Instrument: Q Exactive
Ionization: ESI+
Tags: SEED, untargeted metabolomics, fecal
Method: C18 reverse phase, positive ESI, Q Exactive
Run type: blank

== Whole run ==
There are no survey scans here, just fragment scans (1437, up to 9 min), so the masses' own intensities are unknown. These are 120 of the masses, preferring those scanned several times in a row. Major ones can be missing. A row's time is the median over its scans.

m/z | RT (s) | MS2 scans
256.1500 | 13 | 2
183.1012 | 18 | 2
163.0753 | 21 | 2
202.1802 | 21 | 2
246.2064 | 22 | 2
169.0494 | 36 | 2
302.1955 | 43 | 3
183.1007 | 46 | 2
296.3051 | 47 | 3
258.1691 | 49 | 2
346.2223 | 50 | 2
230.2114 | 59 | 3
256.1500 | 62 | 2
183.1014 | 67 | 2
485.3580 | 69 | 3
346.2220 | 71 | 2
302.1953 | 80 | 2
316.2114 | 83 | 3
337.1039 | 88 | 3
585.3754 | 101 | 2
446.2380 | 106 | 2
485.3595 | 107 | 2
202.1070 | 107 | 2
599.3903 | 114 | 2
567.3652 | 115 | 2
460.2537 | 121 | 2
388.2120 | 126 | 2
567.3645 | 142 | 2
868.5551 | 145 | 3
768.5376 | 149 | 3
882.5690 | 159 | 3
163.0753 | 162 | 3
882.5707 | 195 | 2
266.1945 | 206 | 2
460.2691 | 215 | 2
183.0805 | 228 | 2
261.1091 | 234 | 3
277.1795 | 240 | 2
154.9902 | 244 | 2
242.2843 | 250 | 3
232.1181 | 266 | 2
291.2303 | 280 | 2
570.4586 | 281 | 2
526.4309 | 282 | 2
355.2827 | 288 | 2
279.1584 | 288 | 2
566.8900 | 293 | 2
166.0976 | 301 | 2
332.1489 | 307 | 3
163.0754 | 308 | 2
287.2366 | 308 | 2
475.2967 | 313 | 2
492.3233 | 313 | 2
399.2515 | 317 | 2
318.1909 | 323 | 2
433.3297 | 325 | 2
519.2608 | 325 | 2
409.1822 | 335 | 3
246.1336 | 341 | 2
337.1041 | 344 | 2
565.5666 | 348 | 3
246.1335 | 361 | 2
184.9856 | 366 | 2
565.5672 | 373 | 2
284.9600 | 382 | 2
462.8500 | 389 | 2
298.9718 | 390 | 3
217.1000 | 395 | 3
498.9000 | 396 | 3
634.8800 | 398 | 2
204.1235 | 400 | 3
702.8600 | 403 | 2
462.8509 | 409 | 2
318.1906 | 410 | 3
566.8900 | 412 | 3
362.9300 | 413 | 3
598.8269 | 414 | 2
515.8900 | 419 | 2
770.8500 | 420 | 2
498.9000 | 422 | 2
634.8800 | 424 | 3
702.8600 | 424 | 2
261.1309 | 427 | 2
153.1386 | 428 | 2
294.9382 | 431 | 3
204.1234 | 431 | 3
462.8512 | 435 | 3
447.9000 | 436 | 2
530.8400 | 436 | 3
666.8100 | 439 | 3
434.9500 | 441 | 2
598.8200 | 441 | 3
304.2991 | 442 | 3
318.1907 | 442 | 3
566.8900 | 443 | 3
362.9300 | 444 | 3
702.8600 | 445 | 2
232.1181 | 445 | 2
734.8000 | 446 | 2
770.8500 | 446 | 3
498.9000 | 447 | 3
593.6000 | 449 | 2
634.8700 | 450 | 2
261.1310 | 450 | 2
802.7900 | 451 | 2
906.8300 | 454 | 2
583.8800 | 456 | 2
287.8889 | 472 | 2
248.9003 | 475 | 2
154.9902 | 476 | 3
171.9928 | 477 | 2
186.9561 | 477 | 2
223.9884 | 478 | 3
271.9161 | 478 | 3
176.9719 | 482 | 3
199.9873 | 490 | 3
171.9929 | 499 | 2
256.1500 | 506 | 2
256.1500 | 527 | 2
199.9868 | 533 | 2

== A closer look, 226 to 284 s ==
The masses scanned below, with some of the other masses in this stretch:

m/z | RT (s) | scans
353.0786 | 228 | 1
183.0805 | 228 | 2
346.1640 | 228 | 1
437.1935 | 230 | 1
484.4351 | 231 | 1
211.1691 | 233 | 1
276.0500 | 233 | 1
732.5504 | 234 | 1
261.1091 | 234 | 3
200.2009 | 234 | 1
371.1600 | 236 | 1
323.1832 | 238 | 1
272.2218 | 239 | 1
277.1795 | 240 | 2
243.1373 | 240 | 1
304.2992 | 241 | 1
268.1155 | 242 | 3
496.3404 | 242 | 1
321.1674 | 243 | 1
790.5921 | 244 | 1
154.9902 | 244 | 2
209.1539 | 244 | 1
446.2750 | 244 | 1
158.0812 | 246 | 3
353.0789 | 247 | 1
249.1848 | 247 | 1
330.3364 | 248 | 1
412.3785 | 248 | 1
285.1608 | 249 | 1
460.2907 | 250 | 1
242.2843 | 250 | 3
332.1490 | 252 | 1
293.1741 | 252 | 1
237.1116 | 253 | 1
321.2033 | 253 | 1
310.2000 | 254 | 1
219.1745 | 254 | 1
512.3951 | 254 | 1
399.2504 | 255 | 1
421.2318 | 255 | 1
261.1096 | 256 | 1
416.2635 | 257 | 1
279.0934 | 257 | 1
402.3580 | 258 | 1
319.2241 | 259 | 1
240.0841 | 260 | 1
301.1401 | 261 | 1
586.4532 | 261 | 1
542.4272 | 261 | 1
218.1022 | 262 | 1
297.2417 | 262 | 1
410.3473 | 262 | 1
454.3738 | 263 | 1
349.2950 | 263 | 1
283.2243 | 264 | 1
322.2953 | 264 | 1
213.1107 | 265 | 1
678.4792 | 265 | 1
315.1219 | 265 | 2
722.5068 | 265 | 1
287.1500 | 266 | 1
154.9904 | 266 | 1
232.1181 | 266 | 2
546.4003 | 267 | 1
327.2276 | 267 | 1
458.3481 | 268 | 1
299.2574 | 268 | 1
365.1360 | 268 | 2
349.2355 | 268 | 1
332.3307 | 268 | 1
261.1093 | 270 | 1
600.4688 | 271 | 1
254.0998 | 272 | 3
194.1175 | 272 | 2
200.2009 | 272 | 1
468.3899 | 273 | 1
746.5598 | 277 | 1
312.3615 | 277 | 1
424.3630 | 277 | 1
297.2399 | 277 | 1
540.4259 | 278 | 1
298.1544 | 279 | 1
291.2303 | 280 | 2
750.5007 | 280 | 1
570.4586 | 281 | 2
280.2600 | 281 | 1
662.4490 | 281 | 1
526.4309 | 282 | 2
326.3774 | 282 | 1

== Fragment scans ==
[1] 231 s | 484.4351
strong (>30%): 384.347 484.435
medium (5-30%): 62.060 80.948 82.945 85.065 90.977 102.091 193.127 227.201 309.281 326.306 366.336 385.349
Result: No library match. Tentative formulas, best first: C29H58NO4+ 0.50. If right, neutral C29H57NO4, [M+H]+. Under C29H58NO4+: assigned ions: 384.347 C23H46NO3+, 366.336 C23H44NO2+, 326.306 C20H40NO2+, 309.281 C20H37O2+, 227.201 C14H27O2+, 102.091 C5H12NO+, 85.065 C5H9O+, 62.060 C2H8NO+.

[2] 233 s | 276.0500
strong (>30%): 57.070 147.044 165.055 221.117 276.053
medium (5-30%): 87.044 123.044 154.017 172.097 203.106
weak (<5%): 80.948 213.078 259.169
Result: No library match. No formula scored well. Small ions: 87.044 C4H7O2+, 57.070 C4H9+.

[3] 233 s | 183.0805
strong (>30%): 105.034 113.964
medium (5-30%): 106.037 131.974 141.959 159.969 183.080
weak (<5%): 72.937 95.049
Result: Best structure, with high confidence: Benzophenone, O=C(c1ccccc1)c1ccccc1 (C13H10O, [M+H]+). Class: Benzene and substituted derivatives.
Peaks:
  105.034: C7H5O+ benzoyl
  183.080: C13H11O+ precursor
Chance of each structure for C13H10O [M+H]+:
  Benzophenone, O=C(c1ccccc1)c1ccccc1: 0.95
  other: 0.05

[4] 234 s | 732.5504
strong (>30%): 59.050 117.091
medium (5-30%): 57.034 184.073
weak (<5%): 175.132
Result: Best structure, with high confidence: PPG (12), CC(O)COC(C)COC(C)COC(C)COC(C)COC(C)COC(C)COC(C)COC(C)COC(C)COC(C)COC(C)CO (C36H74O13, [M+NH4]+). Class: Organooxygen compounds.
Peaks:
  57.034: C3H5O+
  59.050: C3H7O+
  117.091: C6H13O2+
  175.132: C9H19O3+
Chance of each structure for C36H74O13 [M+NH4]+:
  PPG (12), CC(O)COC(C)COC(C)COC(C)COC(C)COC(C)COC(C)COC(C)COC(C)COC(C)COC(C)COC(C)CO: 0.93
  other: 0.07

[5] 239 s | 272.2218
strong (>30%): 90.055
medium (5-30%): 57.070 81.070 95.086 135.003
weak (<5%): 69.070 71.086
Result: Tentative composition C15H30NO3+.
Peaks:
  57.070: C4H9+
  81.070: C6H9+ (C9H21NO3 lost)
  90.055: C3H8NO2+ (C12H22O lost)
  95.086: C7H11+ (C8H19NO3 lost)
Chance of each structure for C15H29NO3 [M+H]+:
  N-Dodecanoyl-N-methylglycine, CCCCCCCCCCCC(=O)N(C)CC(=O)O: 0.15
  2-(dodecanoylamino)propanoic acid, CCCCCCCCCCCC(=O)NC(C)C(=O)O: 0.05
  other: 0.80

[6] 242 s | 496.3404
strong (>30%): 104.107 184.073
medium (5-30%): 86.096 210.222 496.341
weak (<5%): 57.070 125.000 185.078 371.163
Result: Level 3: LPC 16:0 | C24H50NO7P | [M+H]+.
Peaks:
  86.096: C5H12N+
  104.107: C5H14NO+
  184.073: C5H15NO4P+
  210.222: C14H28N+
  496.341: C24H51NO7P+ precursor

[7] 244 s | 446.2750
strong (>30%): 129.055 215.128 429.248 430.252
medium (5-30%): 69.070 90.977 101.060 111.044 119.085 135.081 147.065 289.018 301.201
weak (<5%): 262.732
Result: Ion formula C22H40NO8+; adduct and structure open.
Peaks:
  69.070: C5H9+
  101.060: C5H9O2+
  111.044: C6H7O2+
  119.085: C9H11+
  129.055: C6H9O3+
  135.081: C9H11O+
  147.065: C6H11O4+
  215.128: C11H19O4+
  301.201: C16H29O5+ (C6H11NO3 lost)
  429.248: C22H37O8+ (NH3 lost)

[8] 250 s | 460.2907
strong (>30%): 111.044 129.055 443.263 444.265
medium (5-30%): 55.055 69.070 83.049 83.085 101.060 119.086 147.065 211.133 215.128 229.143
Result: Ion C23H42NO8+, likely [M+NH4]+ of C23H38O8; structure open.
Peaks:
  55.055: C4H7+
  69.070: C5H9+
  83.049: C5H7O+
  83.085: C6H11+
  101.060: C5H9O2+
  111.044: C6H7O2+
  119.086: C9H11+
  129.055: C6H9O3+
  147.065: C6H11O4+
  211.133: C12H19O3+
  215.128: C11H19O4+
  229.143: C12H21O4+
  443.263: C23H39O8+ (NH3 lost)
Chance of each structure for C23H38O8 [M+NH4]+:
  CC1(C)COC(=O)CCCCC(=O)OCCCCCCOC(=O)CCCCC(=O)OC1: 0.17
  CC1(C)CCOC(=O)CCCCC(=O)OCC(C)(C)COC(=O)CCCCC(=O)OC1 (in silico): 0.10
  other: 0.73

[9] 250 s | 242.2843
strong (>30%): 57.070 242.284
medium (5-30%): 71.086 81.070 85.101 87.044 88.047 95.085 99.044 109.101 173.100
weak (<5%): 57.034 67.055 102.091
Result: Ion formula C16H36N+; adduct and structure open. Class: Organonitrogen compounds.
Peaks:
  57.070: C4H9+ (C12H27N lost)
  71.086: C5H11+ (C11H25N lost)
  85.101: C6H13+ (C10H23N lost)
  242.284: C16H36N+ precursor

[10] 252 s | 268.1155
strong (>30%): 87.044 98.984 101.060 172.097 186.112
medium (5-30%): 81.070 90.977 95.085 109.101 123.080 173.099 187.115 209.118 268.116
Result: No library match. No formula scored well. Small ions: 87.044 C4H7O2+.

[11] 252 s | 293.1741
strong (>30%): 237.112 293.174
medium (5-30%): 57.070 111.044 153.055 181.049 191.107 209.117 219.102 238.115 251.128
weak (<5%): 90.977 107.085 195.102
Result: Tentative composition C17H25O4+.
Peaks:
  57.070: C4H9+
  107.085: C8H11+ (C9H14O4 lost)
  111.044: C6H7O2+ (C11H18O2 lost)
  153.055: C8H9O3+ (C9H16O lost)
  181.049: C9H9O4+ (C8H16 lost)
  191.107: C12H15O2+ (C5H10O2 lost)
  195.102: C11H15O3+ (C6H10O lost)
  209.117: C12H17O3+ (C5H8O lost)
  219.102: C13H15O3+ (C4H10O lost)
  237.112: C13H17O4+ (C4H8 lost)
  251.128: C14H19O4+ (C3H6 lost)
  293.174: C17H25O4+ precursor

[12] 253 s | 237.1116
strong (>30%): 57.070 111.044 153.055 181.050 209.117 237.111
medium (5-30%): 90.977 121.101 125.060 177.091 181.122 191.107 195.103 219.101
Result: Ion formula C13H17O4+; adduct and structure open.
Peaks:
  57.070: C4H9+ (C9H8O4 lost)
  111.044: C6H7O2+ (C7H10O2 lost)
  121.101: C9H13+ (C4H4O4 lost)
  125.060: C7H9O2+ (C6H8O2 lost)
  153.055: C8H9O3+ (C5H8O lost)
  177.091: C11H13O2+ (C2H4O2 lost)
  181.050: C9H9O4+ (C4H8 lost)
  181.122: C11H17O2+ (C2O2 lost)
  191.107: C12H15O2+ (CH2O2 lost)
  195.103: C11H15O3+ (C2H2O lost)
  209.117: C12H17O3+ (CO lost)
  219.101: C13H15O3+ (H2O lost)
  237.111: C13H17O4+ precursor

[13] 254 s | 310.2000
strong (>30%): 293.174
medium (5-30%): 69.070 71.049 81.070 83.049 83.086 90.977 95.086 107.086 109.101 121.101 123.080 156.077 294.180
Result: Tentative composition C17H28NO4+.
Peaks:
  69.070: C5H9+
  71.049: C4H7O+
  81.070: C6H9+
  83.049: C5H7O+
  83.086: C6H11+
  95.086: C7H11+
  107.086: C8H11+
  109.101: C8H13+
  121.101: C9H13+ (C8H15NO4 lost)
  123.080: C8H11O+ (C9H17NO3 lost)
  293.174: C17H25O4+ (NH3 lost)

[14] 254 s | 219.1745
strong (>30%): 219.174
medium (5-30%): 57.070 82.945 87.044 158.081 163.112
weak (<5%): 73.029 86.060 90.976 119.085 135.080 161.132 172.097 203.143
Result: Ion C15H23O+, likely [M+H]+ of C15H22O; structure open.
Peaks:
  57.070: C4H9+ (C11H14O lost)
  119.085: C9H11+ (C6H12O lost)
  135.080: C9H11O+ (C6H12 lost)
  161.132: C12H17+ (C3H6O lost)
  163.112: C11H15O+ (C4H8 lost)
  203.143: C14H19O+ (CH4 lost)
  219.174: C15H23O+ precursor
Chance of each structure:
  3,5-Di-tert-butylbenzaldehyde, CC(C)(C)c1cc(C=O)cc(C(C)(C)C)c1 as [M+H]+: 0.35
  3,5-Di-tert-butyl-4-hydroxybenzyl alcohol, CC(C)(C)c1cc(CO)cc(C(C)(C)C)c1O as [M+H-H2O]+: 0.08
  other: 0.57

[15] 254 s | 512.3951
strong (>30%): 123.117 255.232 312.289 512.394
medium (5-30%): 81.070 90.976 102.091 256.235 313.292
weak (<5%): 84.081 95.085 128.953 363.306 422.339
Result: Ion C29H54NO6+, likely [M+H]+ of C29H53NO6; structure open.
Peaks:
  81.070: C6H9+
  95.085: C7H11+
  102.091: C5H12NO+
  123.117: C9H15+
  255.232: C16H31O2+
  312.289: C19H38NO2+
  512.394: C29H54NO6+ precursor
Chance of each structure for C29H53NO6 [M+H]+:
  CCCCCCCCCCCCCC(=O)OCCN1C(C)(C)CC(OC(=O)CCC(=O)O)CC1(C)C (in silico): 0.17
  other: 0.83

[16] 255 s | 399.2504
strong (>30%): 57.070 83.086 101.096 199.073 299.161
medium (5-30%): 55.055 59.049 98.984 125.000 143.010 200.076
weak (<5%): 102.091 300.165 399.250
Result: Best structure, with high confidence: Tri(butoxyethyl)phosphate, CCCCOCCOP(=O)(OCCOCCCC)OCCOCCCC (C18H39O7P, [M+H]+). Class: Organic phosphoric acids and derivatives.
Peaks:
  55.055: C4H7+
  57.070: C4H9+ (*CCCC)
  59.049: C3H7O+
  83.086: C6H11+
  98.984: H4O4P+
  101.096: C6H13O+ (*CCOCCCC)
  125.000: C2H6O4P+
  143.010: C2H8O5P+
  199.073: C6H16O5P+
  299.161: C12H28O6P+ (*OP(=O)(OCCOCCCC)OCCOCCCC)
  399.250: C18H40O7P+ precursor
Chance of each structure for C18H39O7P [M+H]+:
  Tri(butoxyethyl)phosphate, CCCCOCCOP(=O)(OCCOCCCC)OCCOCCCC: 0.97
  other: 0.03

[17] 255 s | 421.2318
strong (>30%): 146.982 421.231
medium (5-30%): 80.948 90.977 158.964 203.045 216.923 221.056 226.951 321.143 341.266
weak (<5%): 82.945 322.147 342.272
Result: Elutes with scan 16, and together they fit one molecule, C18H39O7P, as [M+H]+ there and [M+Na]+ here. Likely Tri(butoxyethyl)phosphate, CCCCOCCOP(=O)(OCCOCCCC)OCCOCCCC (C18H39O7P, [M+Na]+). Class: Organic phosphoric acids and derivatives.
Peaks:
  146.982: C2H5NaO4P+
  321.143: C12H27NaO6P+ (C6H12O lost)
  341.266: C18H38NaO4+ (HPO3 lost)
  421.231: C18H39NaO7P+ precursor
Chance of each structure for C18H39O7P [M+Na]+:
  Tri(butoxyethyl)phosphate, CCCCOCCOP(=O)(OCCOCCCC)OCCOCCCC: 0.86
  other: 0.14

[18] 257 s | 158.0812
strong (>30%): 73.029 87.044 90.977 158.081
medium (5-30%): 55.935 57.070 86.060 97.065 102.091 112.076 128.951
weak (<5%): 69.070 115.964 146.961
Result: Tentative composition C7H12NO3+.
Peaks:
  57.070: C4H9+ (C3H3NO3 lost)
  73.029: C3H5O2+ (C4H7NO lost)
  86.060: C4H8NO+ (C3H4O2 lost)
  87.044: C4H7O2+ (C3H5NO lost)
  97.065: C6H9O+ (CH3NO2 lost)
  102.091: C5H12NO+ (C2O2 lost)
  112.076: C6H10NO+ (CH2O2 lost)
  158.081: C7H12NO3+ precursor

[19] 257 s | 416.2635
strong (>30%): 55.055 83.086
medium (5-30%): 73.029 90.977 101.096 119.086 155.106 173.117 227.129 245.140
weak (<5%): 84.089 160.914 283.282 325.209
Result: Ion C21H38NO7+, likely [M+NH4]+ of C21H34O7; structure open.
Peaks:
  55.055: C4H7+
  73.029: C3H5O2+
  83.086: C6H11+
  101.096: C6H13O+
  119.086: C9H11+
  155.106: C9H15O2+
  173.117: C9H17O3+
  227.129: C12H19O4+ (C9H19NO3 lost)
  245.140: C12H21O5+ (C9H17NO2 lost)

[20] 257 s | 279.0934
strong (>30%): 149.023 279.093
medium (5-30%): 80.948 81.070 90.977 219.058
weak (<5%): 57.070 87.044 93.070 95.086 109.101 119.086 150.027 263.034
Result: Ion formula C18H16OP+; adduct and structure open.

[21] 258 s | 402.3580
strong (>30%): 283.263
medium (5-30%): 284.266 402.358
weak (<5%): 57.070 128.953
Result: [M]+ of C23H48NO4; a weak lead is 2-hexadecanoyloxyethyl-bis(2-hydroxyethyl)-methylazanium, CCCCCCCCCCCCCCCC(=O)OCC[N+](C)(CCO)CCO or something close to it.
Peaks:
  283.263: C18H35O2+ (C5H13NO2 lost)
  402.358: C23H48NO4+ precursor

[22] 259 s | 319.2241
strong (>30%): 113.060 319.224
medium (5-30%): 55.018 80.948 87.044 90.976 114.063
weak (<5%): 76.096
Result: Tentative composition C20H31O3+. This scan alone may not settle the call.
Peaks:
  55.018: C3H3O+
  87.044: C4H7O2+
  113.060: C6H9O2+
  319.224: C20H31O3+ precursor

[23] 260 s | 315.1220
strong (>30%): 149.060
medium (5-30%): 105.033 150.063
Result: Likely Diethylene glycol dibenzoate, O=C(OCCOCCOC(=O)c1ccccc1)c1ccccc1 (C18H18O5, [M+H]+).
Peaks:
  105.033: C7H5O+ benzoyl
  149.060: C9H9O2+ (*CCOC(=O)c1ccccc1)
Chance of each structure for C18H18O5 [M+H]+:
  Diethylene glycol dibenzoate, O=C(OCCOCCOC(=O)c1ccccc1)c1ccccc1: 0.84
  other: 0.16

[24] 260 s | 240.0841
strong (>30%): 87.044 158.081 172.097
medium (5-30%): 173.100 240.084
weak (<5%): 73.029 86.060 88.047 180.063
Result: Ion C9H15NNaO5+, likely [M+Na]+ of C9H15NO5; structure open. Another ion of the same compound would help confirm this.
Peaks:
  73.029: C3H5O2+ (C6H10NNaO3 lost)
  87.044: C4H7O2+ (C5H8NNaO3 lost)
  158.081: C7H12NO3+ (C2H3NaO2 lost)
  172.097: C8H14NO3+ (CHNaO2 lost)
  240.084: C9H15NNaO5+ precursor

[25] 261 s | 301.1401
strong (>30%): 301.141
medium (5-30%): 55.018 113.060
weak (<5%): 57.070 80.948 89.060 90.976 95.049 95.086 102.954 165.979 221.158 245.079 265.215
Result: Tentative composition C16H22NaO4+.
Peaks:
  55.018: C3H3O+
  57.070: C4H9+
  95.049: C6H7O+
  95.086: C7H11+
  113.060: C6H9O2+ (C10H13NaO2 lost)
  245.079: C12H14NaO4+ (C4H8 lost)
  301.141: C16H22NaO4+ precursor
Chance of each structure for C16H22O4 [M+Na]+:
  Diisobutyl phthalate, CC(C)COC(=O)c1ccccc1C(=O)OCC(C)C: 0.18
  other: 0.82

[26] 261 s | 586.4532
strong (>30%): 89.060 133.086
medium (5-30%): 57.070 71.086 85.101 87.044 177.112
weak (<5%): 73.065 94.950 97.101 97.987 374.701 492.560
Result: [M+NH4]+ of C29H60O10; a weak lead is CCCCCCCCCCCOCCOCCOCCOCCOCCOCCOCCOCCOCCO or something close to it. Class: Organooxygen compounds.
Peaks:
  57.070: C4H9+
  71.086: C5H11+
  85.101: C6H13+
  87.044: C4H7O2+
  89.060: C4H9O2+
  133.086: C6H13O3+
  177.112: C8H17O4+

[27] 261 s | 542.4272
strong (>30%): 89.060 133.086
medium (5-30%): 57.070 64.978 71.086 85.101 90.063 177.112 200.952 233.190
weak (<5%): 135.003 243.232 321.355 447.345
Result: [M+NH4]+ of C27H56O9; a weak lead is CCCCCCCCCCCOCCOCCOCCOCCOCCOCCOCCOCCO or something close to it. Class: Organooxygen compounds.
Peaks:
  57.070: C4H9+
  71.086: C5H11+
  85.101: C6H13+
  89.060: C4H9O2+
  133.086: C6H13O3+
  177.112: C8H17O4+
  233.190: C16H25O+

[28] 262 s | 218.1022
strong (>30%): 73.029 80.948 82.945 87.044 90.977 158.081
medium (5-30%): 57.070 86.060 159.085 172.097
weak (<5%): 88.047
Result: Ion C9H16NO5+, likely [M+H]+ of C9H15NO5; structure open. This scan alone may not settle the call.
Peaks:
  57.070: C4H9+ (C5H7NO5 lost)
  73.029: C3H5O2+ (C6H11NO3 lost)
  86.060: C4H8NO+ (C5H8O4 lost)
  87.044: C4H7O2+ (C5H9NO3 lost)
  158.081: C7H12NO3+ (C2H4O2 lost)
  172.097: C8H14NO3+ (CH2O2 lost)
Chance of each structure for C9H15NO5 [M+H]+:
  2-[2-acetyloxyethyl(formyl)amino]ethyl acetate, CC(=O)OCCN(C=O)CCOC(C)=O: 0.12
  other: 0.88

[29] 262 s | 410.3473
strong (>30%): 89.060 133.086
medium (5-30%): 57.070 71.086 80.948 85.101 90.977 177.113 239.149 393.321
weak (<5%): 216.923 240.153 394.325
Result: [M+NH4]+ of C21H44O6; a weak lead is 2-[2-[2-[2-(2-undecoxyethoxy)ethoxy]ethoxy]ethoxy]ethanol, CCCCCCCCCCCOCCOCCOCCOCCOCCO or something close to it. Class: Organooxygen compounds.
Peaks:
  57.070: C4H9+
  71.086: C5H11+
  85.101: C6H13+
  239.149: C10H23O6+ (C11H25N lost)
  393.321: C21H45O6+ (NH3 lost)

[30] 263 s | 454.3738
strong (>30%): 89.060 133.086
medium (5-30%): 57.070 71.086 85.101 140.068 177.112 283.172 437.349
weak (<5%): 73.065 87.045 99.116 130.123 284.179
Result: [M+NH4]+ of C23H48O7; a weak lead is CCCCCCCCCCCOCCOCCOCCOCCOCCOCCO or something close to it. Class: Organooxygen compounds.
Peaks:
  57.070: C4H9+
  71.086: C5H11+
  73.065: C4H9O+
  85.101: C6H13+
  89.060: C4H9O2+
  133.086: C6H13O3+
  177.112: C8H17O4+
  283.172: C12H27O7+ (C11H25N lost)
  437.349: C23H49O7+ (NH3 lost)

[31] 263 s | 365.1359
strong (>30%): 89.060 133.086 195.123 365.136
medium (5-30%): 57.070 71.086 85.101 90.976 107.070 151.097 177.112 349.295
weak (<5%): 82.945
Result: Ion C20H22NaO5+, likely [M+Na]+ of C20H22O5; structure open. This scan alone may not settle the call.
Peaks:
  57.070: C4H9+
  71.086: C5H11+
  85.101: C6H13+
  107.070: C4H11O3+
  151.097: C6H15O4+
  365.136: C20H22NaO5+ precursor

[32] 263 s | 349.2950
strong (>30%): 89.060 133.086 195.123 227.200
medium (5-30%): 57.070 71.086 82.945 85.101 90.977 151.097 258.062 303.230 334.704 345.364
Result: [M+H]+ of C19H40O5; a weak lead is 2-[2-[2-(2-undecoxyethoxy)ethoxy]ethoxy]ethanol, CCCCCCCCCCCOCCOCCOCCOCCO or something close to it. Class: Organooxygen compounds.
Peaks:
  57.070: C4H9+
  71.086: C5H11+
  85.101: C6H13+
  151.097: C6H15O4+ (C13H26O lost)
  195.123: C8H19O5+ (C11H22 lost)

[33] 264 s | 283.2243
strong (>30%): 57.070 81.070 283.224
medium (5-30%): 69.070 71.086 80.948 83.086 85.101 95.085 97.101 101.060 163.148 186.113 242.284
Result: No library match. No formula scored well. Small ions: 97.101 C7H13+, 85.101 C6H13+, 83.086 C6H11+, 71.086 C5H11+, 69.070 C5H9+, 57.070 C4H9+.

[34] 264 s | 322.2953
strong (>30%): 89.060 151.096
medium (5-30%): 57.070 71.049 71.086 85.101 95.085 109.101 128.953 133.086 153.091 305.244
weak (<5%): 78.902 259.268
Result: Likely 2-[2-(2-undecoxyethoxy)ethoxy]ethanol, CCCCCCCCCCCOCCOCCOCCO or a close isomer (C17H36O4, [M+NH4]+). Class: Organooxygen compounds.
Peaks:
  57.070: C4H9+
  71.049: C4H7O+
  71.086: C5H11+
  85.101: C6H13+
  95.085: C7H11+
  109.101: C8H13+
  151.096: C6H15O4+ (C11H25N lost)

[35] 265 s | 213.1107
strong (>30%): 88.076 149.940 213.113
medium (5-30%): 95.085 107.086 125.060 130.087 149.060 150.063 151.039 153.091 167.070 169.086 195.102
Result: Tentative composition C11H17O4+. This scan alone may not settle the call.
Peaks:
  95.085: C7H11+ (C4H6O4 lost)
  107.086: C8H11+ (C3H6O4 lost)
  125.060: C7H9O2+ (C4H8O2 lost)
  149.060: C9H9O2+
  151.039: C8H7O3+
  153.091: C9H13O2+ (C2H4O2 lost)
  167.070: C9H11O3+ (C2H6O lost)
  169.086: C9H13O3+ (C2H4O lost)
  195.102: C11H15O3+ (H2O lost)
  213.113: C11H17O4+ precursor

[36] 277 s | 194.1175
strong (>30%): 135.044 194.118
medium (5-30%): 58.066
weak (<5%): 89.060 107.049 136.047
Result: [M]+ of C11H16NO2; a weak lead is (4-carboxyphenyl)methyl-trimethylazanium, C[N+](C)(C)Cc1ccc(C(=O)O)cc1 or something close to it.
Peaks:
  58.066: C3H8N+ (C8H8O2 lost)
  107.049: C7H7O+ (C4H9NO lost)
  135.044: C8H7O2+ (C3H9N lost)
  194.118: C11H16NO2+ precursor
Chance of each structure for C11H16NO2 [M]+:
  (4-carboxyphenyl)methyl-trimethylazanium, C[N+](C)(C)Cc1ccc(C(=O)O)cc1: 0.40
  (3-carboxyphenyl)methyl-trimethylazanium, C[N+](C)(C)Cc1cccc(C(=O)O)c1: 0.06
  other: 0.54

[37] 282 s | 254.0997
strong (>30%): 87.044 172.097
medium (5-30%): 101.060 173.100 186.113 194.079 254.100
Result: Tentatively 2-[acetyl(2-acetyloxyethyl)amino]ethyl acetate, CC(=O)OCCN(CCOC(C)=O)C(C)=O (C10H17NO5, [M+Na]+). Class: Carboxylic acids and derivatives.
Peaks:
  87.044: C4H7O2+ (C6H10NNaO3 lost)
  101.060: C5H9O2+ (C5H8NNaO3 lost)
  172.097: C8H14NO3+ (C2H3NaO2 lost)
  186.113: C9H16NO3+ (CHNaO2 lost)
  194.079: C8H13NNaO3+ (C2H4O2 lost)
  254.100: C10H17NNaO5+ precursor
Chance of each structure for C10H17NO5 [M+Na]+:
  2-[acetyl(2-acetyloxyethyl)amino]ethyl acetate, CC(=O)OCCN(CCOC(C)=O)C(C)=O: 0.65
  other: 0.35

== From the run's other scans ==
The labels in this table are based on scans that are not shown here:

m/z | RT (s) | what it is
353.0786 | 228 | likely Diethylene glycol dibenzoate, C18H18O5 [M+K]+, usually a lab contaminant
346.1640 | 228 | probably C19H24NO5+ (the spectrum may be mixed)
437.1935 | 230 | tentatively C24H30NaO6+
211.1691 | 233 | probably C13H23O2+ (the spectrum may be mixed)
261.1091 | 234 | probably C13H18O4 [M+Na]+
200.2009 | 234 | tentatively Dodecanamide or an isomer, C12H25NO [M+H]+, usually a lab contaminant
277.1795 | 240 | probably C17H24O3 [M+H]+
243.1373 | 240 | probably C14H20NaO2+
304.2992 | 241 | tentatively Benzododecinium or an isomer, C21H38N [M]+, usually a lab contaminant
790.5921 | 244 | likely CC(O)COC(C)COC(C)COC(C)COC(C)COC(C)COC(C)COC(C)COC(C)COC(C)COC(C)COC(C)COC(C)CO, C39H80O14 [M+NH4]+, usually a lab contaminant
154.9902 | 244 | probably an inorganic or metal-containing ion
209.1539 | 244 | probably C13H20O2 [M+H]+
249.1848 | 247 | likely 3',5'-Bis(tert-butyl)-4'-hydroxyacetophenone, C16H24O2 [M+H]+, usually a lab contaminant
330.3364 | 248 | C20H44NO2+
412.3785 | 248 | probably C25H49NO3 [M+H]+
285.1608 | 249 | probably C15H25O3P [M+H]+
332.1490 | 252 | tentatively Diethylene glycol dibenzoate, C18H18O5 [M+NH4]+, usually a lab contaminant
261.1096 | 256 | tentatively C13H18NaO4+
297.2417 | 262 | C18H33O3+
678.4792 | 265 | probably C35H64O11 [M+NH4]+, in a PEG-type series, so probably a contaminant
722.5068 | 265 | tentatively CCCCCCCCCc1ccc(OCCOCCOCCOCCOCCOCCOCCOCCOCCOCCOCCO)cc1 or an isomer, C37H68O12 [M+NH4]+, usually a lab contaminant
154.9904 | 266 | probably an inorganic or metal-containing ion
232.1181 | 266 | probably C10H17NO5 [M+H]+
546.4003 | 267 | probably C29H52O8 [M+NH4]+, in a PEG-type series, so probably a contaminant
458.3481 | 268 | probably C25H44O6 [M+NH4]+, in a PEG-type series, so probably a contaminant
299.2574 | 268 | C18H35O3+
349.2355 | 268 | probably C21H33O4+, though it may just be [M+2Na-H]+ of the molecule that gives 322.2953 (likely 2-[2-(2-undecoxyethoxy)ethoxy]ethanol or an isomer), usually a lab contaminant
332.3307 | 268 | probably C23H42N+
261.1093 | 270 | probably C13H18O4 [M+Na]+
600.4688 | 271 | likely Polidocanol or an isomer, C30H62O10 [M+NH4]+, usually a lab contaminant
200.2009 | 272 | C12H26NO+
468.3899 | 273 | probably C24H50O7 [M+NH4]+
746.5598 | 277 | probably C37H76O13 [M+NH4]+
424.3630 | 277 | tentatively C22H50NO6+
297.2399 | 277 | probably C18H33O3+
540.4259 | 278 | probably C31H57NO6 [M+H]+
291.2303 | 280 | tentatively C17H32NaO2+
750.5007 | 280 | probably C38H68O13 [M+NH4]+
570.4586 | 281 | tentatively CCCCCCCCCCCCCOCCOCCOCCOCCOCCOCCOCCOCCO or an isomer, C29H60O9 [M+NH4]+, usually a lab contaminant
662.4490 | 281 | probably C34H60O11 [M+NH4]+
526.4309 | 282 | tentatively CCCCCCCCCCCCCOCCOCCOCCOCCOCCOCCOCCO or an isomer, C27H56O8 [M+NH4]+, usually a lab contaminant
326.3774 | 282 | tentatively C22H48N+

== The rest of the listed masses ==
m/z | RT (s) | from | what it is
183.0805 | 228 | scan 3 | Benzophenone, C13H10O [M+H]+, usually a lab contaminant
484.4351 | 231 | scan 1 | unlabelled
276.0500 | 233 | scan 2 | unlabelled
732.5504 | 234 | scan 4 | PPG (12), C36H74O13 [M+NH4]+, usually a lab contaminant
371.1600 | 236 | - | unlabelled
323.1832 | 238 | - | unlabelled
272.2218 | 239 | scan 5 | tentatively C15H30NO3+
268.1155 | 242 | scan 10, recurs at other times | unlabelled (perhaps background, or a peak's tail)
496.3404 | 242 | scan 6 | LPC 16:0, C24H50NO7P [M+H]+
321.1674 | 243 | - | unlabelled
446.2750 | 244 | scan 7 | C22H40NO8+
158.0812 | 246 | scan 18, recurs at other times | tentatively C7H12NO3+ (perhaps background, or a peak's tail)
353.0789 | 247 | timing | probably [M+K]+ of the molecule that gives 332.1490 (tentatively Diethylene glycol dibenzoate), usually a lab contaminant
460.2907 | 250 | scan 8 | probably C23H38O8 [M+NH4]+
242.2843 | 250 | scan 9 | C16H36N+
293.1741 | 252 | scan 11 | tentatively C17H25O4+
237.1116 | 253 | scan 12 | C13H17O4+
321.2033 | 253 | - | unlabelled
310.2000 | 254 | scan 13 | tentatively C17H28NO4+
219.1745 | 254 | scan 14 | probably C15H22O [M+H]+
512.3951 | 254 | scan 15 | probably C29H53NO6 [M+H]+
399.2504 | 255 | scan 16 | Tri(butoxyethyl)phosphate, C18H39O7P [M+H]+, usually a lab contaminant
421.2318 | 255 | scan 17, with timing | probably [M+Na]+ of the molecule that gives 399.2504 (Tri(butoxyethyl)phosphate), usually a lab contaminant
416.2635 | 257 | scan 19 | probably C21H34O7 [M+NH4]+
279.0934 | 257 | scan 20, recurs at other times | probably C18H16OP+ (perhaps background, or a peak's tail)
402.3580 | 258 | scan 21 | tentatively 2-hexadecanoyloxyethyl-bis(2-hydroxyethyl)-methylazanium or an isomer, C23H48NO4 [M]+, usually a lab contaminant
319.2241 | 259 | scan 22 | tentatively C20H31O3+
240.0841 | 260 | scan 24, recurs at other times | probably C9H15NO5 [M+Na]+ (perhaps background, or a peak's tail)
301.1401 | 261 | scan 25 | tentatively C16H22NaO4+
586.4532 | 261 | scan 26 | tentatively CCCCCCCCCCCOCCOCCOCCOCCOCCOCCOCCOCCOCCO or an isomer, C29H60O10 [M+NH4]+, usually a lab contaminant
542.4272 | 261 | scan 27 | tentatively CCCCCCCCCCCOCCOCCOCCOCCOCCOCCOCCOCCO or an isomer, C27H56O9 [M+NH4]+, usually a lab contaminant
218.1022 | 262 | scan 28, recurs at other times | probably C9H15NO5 [M+H]+ (perhaps background, or a peak's tail)
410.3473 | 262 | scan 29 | tentatively 2-[2-[2-[2-(2-undecoxyethoxy)ethoxy]ethoxy]ethoxy]ethanol or an isomer, C21H44O6 [M+NH4]+, usually a lab contaminant
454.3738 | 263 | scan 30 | tentatively CCCCCCCCCCCOCCOCCOCCOCCOCCOCCO or an isomer, C23H48O7 [M+NH4]+, usually a lab contaminant
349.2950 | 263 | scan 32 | tentatively 2-[2-[2-(2-undecoxyethoxy)ethoxy]ethoxy]ethanol or an isomer, C19H40O5 [M+H]+, usually a lab contaminant
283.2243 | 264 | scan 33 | unlabelled
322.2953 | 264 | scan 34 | likely 2-[2-(2-undecoxyethoxy)ethoxy]ethanol or an isomer, C17H36O4 [M+NH4]+, usually a lab contaminant
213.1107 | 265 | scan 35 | tentatively C11H17O4+
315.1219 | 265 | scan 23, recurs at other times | likely Diethylene glycol dibenzoate, C18H18O5 [M+H]+, usually a lab contaminant (perhaps background, or a peak's tail)
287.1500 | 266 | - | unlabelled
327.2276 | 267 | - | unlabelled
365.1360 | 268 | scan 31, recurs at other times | probably C20H22O5 [M+Na]+ (perhaps background, or a peak's tail)
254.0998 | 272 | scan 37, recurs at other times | tentatively 2-[acetyl(2-acetyloxyethyl)amino]ethyl acetate, C10H17NO5 [M+Na]+, usually a lab contaminant (perhaps background, or a peak's tail)
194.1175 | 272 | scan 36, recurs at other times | tentatively (4-carboxyphenyl)methyl-trimethylazanium or an isomer, C11H16NO2 [M]+, usually a lab contaminant (perhaps background, or a peak's tail)
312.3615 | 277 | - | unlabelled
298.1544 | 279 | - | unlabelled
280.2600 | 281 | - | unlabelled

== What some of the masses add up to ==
- At 252 s, 2 masses probably come from one molecule, tentatively Diethylene glycol dibenzoate (C18H18O5), usually a lab contaminant: 332.1490 [M+NH4]+ and 353.0789 [M+K]+.
- At 255 s, 2 masses probably come from one molecule, Tri(butoxyethyl)phosphate (C18H39O7P), usually a lab contaminant: 399.2504 [M+H]+ and 421.2318 [M+Na]+.